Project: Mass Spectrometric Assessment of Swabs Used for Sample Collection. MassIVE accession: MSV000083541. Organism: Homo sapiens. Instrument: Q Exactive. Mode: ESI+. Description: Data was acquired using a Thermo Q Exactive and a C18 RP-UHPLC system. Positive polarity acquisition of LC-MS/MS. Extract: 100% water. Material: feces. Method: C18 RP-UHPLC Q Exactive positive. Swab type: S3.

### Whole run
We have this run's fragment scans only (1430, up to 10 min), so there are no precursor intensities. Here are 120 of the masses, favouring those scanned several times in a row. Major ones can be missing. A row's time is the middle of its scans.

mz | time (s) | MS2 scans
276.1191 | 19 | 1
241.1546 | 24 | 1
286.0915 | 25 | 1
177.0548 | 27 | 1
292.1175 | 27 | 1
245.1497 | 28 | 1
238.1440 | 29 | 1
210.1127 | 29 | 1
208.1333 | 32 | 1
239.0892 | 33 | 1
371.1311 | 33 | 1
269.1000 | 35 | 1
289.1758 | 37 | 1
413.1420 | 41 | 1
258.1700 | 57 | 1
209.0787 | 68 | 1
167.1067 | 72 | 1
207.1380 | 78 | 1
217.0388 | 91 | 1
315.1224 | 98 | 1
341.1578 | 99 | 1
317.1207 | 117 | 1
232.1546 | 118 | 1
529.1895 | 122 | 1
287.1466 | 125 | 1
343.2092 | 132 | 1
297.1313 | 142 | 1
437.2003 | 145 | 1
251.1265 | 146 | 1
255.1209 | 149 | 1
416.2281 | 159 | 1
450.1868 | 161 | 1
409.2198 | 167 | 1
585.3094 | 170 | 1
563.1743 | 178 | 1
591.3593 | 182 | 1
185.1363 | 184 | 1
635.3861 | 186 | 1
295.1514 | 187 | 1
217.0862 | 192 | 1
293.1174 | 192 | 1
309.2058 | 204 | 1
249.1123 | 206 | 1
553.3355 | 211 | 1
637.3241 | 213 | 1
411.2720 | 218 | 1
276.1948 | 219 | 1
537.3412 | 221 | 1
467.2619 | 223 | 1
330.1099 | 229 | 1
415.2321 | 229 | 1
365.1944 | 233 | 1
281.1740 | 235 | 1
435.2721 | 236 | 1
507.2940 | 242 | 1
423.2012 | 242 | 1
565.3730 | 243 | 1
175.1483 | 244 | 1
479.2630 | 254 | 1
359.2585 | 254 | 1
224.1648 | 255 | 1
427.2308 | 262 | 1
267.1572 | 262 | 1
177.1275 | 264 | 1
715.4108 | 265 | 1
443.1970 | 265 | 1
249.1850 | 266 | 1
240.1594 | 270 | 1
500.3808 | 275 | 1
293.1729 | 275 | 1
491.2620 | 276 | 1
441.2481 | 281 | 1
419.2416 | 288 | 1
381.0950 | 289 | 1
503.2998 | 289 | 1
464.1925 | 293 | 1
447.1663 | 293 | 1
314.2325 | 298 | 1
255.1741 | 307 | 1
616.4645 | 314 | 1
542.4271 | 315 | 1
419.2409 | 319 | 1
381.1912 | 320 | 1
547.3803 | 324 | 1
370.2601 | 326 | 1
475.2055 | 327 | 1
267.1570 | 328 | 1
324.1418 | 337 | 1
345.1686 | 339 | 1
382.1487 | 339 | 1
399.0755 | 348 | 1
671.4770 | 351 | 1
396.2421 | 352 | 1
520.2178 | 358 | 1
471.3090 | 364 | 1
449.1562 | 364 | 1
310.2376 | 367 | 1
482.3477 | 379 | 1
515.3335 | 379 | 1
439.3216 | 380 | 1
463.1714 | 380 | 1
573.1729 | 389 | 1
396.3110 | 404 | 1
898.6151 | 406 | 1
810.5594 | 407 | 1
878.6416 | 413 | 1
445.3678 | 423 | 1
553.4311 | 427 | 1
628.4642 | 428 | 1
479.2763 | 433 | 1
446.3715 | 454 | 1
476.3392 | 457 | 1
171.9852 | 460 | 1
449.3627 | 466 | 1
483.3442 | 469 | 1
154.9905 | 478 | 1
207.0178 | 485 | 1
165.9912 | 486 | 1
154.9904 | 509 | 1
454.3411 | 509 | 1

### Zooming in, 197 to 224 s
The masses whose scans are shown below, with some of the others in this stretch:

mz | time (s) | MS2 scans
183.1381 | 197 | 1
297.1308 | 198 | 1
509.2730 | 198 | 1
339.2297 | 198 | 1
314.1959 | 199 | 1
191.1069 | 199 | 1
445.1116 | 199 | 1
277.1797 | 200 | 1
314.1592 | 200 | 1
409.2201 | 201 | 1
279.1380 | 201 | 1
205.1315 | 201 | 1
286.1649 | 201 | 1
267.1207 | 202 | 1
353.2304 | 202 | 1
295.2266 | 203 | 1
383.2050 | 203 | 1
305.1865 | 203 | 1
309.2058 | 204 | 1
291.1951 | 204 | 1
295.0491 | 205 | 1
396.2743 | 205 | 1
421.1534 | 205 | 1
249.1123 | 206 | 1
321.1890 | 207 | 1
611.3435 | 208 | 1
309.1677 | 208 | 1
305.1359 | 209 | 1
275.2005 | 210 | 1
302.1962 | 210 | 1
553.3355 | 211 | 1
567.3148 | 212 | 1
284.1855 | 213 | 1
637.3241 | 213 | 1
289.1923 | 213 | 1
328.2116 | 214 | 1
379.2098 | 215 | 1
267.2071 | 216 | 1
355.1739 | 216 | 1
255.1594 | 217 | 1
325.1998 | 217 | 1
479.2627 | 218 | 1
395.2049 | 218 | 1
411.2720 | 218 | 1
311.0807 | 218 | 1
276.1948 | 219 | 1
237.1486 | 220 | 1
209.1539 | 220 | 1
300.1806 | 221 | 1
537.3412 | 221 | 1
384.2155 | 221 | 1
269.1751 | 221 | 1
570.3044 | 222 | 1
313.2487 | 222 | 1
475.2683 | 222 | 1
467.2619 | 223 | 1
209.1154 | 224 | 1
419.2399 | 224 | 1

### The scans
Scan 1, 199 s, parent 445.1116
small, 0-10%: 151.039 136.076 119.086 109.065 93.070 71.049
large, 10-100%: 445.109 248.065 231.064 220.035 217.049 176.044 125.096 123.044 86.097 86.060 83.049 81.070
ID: Low-mass fragments fit 125.096 C8H13O+, 123.044 C7H7O2+, 86.097 C5H12N+, 86.060 C4H8NO+, 83.049 C5H7O+. No formula scored well. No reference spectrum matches.

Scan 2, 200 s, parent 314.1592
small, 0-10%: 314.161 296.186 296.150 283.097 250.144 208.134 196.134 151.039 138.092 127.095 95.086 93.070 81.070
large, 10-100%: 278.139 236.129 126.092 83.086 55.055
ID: The ion is C15H24NO6+.

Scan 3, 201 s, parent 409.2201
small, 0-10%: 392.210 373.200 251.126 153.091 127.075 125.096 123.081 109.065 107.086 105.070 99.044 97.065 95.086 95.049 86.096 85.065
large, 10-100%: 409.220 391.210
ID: Losses from the precursor: H2O to 391.210. Tentative composition C20H34NaO7+.

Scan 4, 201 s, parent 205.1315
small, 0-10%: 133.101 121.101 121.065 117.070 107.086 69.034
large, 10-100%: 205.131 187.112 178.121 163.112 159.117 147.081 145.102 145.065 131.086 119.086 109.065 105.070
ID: Losses from the precursor: HCN to 178.121. Tentative composition C10H18N2NaO+. A better scan would help confirm this.

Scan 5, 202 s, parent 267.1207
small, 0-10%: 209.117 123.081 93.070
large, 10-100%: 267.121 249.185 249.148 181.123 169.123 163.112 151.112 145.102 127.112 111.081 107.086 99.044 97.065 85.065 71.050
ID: Tentative composition C12H20NaO5+. A better scan would help confirm this.

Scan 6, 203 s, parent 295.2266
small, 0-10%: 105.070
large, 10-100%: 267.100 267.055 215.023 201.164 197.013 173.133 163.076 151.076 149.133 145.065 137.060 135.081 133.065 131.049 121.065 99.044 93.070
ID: Likely formula C18H30O3 ([M+H]+, ion C18H31O3+).

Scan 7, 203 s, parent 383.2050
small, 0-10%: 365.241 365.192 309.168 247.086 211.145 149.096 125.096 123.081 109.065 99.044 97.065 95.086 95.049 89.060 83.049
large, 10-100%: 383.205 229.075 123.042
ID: Low-mass fragments fit 125.096 C8H13O+, 99.044 C5H7O2+, 95.086 C7H11+, 89.060 C4H9O2+, 83.049 C5H7O+. Commonly read as 89.060 (polyethylene glycol unit), though other structures fit. No formula scored well. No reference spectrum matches.

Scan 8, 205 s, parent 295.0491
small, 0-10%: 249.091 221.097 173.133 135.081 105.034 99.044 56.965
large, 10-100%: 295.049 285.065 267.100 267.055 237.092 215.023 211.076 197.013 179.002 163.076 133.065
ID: Probably not a sample metabolite as such: calcium adduct ion, CaC12H15O6+.

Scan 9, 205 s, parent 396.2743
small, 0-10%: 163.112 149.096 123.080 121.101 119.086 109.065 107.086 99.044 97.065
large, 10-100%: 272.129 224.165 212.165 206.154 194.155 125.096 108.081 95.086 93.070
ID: The ion is C22H38NO5+.

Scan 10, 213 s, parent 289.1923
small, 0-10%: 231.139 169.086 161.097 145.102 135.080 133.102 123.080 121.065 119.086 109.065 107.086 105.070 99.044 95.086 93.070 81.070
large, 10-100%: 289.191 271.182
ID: Possibly a dimer of the ion at 145.102. Losses from the precursor: H2O to 271.182. Low-mass fragments fit 145.102 C11H13+, 135.080 C9H11O+, 133.102 C10H13+, 119.086 C9H11+, 109.065 C7H9O+. Formula candidates: C15H30O3P+, score 0.21. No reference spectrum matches.

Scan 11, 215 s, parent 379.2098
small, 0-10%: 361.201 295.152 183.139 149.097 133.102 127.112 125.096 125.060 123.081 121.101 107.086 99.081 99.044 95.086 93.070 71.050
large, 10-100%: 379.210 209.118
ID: Losses from the precursor: H2O to 361.201. Tentative composition C19H32NaO6+. Another ion of the same compound would help confirm this.

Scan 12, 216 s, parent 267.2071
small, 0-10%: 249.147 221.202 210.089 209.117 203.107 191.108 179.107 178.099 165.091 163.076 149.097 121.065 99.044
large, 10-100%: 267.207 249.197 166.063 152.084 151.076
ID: The ion is C15H27N2O2+.

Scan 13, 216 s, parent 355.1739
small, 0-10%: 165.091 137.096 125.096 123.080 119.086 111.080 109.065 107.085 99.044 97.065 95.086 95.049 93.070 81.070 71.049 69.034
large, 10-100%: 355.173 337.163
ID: Losses from the precursor: H2O to 337.163. Low-mass fragments fit 125.096 C8H13O+, 123.080 C8H11O+, 109.065 C7H9O+, 99.044 C5H7O2+, 81.070 C6H9+. No formula scored well. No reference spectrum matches.

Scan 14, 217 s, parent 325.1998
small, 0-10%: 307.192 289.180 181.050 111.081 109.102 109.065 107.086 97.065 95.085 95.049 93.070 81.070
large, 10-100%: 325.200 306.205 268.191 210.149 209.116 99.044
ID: Losses from the precursor: 2 H2O to 289.180. Tentative composition C18H29O5+. A better scan would help confirm this.

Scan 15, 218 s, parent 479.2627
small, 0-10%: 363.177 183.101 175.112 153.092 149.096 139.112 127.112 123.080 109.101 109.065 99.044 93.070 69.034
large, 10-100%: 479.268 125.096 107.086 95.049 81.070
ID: Low-mass fragments fit 125.096 C8H13O+, 107.086 C8H11+, 95.049 C6H7O+, 93.070 C7H9+, 81.070 C6H9+. No formula scored well. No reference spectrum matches.

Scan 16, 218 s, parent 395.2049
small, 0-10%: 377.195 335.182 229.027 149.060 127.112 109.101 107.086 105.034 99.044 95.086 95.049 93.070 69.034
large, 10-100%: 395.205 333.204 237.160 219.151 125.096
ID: Losses from the precursor: H2O to 377.195. Tentative composition C19H32NaO7+. Another ion of the same compound would help confirm this.

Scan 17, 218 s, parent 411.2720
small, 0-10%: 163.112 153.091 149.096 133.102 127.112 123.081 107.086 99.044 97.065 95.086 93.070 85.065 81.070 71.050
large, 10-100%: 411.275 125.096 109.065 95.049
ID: Low-mass fragments fit 125.096 C8H13O+, 123.081 C8H11O+, 109.065 C7H9O+, 99.044 C5H7O2+, 95.049 C6H7O+. No formula scored well. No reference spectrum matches.

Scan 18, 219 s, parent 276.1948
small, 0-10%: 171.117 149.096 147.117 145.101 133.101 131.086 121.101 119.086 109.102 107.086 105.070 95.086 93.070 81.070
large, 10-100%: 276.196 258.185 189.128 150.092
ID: Tentative composition C17H26NO2+.

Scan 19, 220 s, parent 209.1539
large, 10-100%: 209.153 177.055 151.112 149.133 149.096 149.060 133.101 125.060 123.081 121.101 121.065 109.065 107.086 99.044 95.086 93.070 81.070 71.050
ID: Losses from the precursor: C2H4O2 to 149.133. Likely formula C13H20O2 ([M+H]+, ion C13H21O2+).

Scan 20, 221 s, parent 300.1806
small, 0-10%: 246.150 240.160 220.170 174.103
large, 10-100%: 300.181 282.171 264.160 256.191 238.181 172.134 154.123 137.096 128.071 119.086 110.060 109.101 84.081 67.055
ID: The ion is C15H26NO5+.

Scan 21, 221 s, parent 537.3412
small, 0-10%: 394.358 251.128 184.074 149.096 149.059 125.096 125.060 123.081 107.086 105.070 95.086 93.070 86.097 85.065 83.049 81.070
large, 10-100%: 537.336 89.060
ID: Low-mass fragments fit 149.096 C10H13O+, 105.070 C8H9+, 95.086 C7H11+, 89.060 C4H9O2+, 86.097 C5H12N+. Commonly read as 89.060 (polyethylene glycol unit), though other structures fit. No formula scored well. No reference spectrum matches.

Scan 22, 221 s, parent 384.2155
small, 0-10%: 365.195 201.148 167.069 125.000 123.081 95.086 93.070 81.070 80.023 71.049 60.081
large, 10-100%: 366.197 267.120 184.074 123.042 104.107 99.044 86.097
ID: A weak lead: LPC 8:0, C16H34NO7P, [M+H]+.

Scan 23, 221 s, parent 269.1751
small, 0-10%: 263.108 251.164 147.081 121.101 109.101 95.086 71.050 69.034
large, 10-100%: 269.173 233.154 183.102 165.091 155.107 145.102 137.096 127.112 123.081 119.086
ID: The ion is C15H25O4+.

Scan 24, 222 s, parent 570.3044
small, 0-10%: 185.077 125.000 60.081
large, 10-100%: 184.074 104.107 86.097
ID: Low-mass fragments fit 104.107 C5H14NO+, 86.097 C5H12N+. No formula scored well. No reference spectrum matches.

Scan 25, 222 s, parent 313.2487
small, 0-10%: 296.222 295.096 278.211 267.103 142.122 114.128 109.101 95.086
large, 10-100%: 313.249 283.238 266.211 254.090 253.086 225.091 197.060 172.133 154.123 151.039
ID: Losses from the precursor: CH2O to 283.238. Tentative composition C17H33N2O3+.

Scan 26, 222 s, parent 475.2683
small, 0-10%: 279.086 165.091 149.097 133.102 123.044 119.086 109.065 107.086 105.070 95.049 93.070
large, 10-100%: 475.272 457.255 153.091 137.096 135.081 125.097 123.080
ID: Low-mass fragments fit 137.096 C9H13O+, 135.081 C9H11O+, 125.097 C8H13O+, 123.080 C8H11O+, 107.086 C8H11+. No formula scored well. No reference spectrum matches.

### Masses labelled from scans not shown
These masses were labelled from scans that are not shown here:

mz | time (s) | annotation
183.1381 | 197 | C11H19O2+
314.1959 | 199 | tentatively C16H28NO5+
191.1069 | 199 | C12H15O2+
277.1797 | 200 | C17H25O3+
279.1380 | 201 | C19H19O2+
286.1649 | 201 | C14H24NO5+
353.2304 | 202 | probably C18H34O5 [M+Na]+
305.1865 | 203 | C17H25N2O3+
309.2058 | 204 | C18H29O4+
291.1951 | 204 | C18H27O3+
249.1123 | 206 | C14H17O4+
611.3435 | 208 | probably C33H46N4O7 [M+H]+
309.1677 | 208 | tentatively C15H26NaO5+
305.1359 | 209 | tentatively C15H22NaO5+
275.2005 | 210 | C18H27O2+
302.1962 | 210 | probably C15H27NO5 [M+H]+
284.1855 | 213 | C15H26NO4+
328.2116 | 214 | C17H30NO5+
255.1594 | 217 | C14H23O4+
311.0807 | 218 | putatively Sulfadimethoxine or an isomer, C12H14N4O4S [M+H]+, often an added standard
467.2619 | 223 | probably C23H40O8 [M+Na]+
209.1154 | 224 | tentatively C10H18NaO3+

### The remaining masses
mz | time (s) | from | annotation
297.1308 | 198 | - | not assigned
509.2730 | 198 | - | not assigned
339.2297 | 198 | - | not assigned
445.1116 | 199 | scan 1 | not assigned
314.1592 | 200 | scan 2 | C15H24NO6+
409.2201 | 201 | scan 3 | tentatively C20H34NaO7+
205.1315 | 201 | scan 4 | tentatively C10H18N2NaO+
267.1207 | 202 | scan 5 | tentatively C12H20NaO5+
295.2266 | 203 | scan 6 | probably C18H30O3 [M+H]+
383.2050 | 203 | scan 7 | not assigned
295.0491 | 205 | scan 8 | probably a calcium adduct ion
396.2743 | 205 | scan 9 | C22H38NO5+
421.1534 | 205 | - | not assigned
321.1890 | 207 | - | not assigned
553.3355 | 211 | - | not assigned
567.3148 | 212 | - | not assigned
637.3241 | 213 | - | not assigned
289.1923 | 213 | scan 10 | not assigned
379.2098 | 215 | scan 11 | tentatively C19H32NaO6+
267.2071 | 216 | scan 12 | C15H27N2O2+
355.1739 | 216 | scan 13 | not assigned
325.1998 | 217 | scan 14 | tentatively C18H29O5+
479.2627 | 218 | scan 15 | not assigned
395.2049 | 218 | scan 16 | tentatively C19H32NaO7+
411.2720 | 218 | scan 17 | not assigned
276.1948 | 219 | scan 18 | tentatively C17H26NO2+
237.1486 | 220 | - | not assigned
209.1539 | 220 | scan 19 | probably C13H20O2 [M+H]+
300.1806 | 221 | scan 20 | C15H26NO5+
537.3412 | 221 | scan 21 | not assigned
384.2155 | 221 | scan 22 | tentatively LPC 8:0, C16H34NO7P [M+H]+
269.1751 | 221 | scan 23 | C15H25O4+
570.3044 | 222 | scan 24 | not assigned
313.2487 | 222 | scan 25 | tentatively C17H33N2O3+
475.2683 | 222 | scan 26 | not assigned
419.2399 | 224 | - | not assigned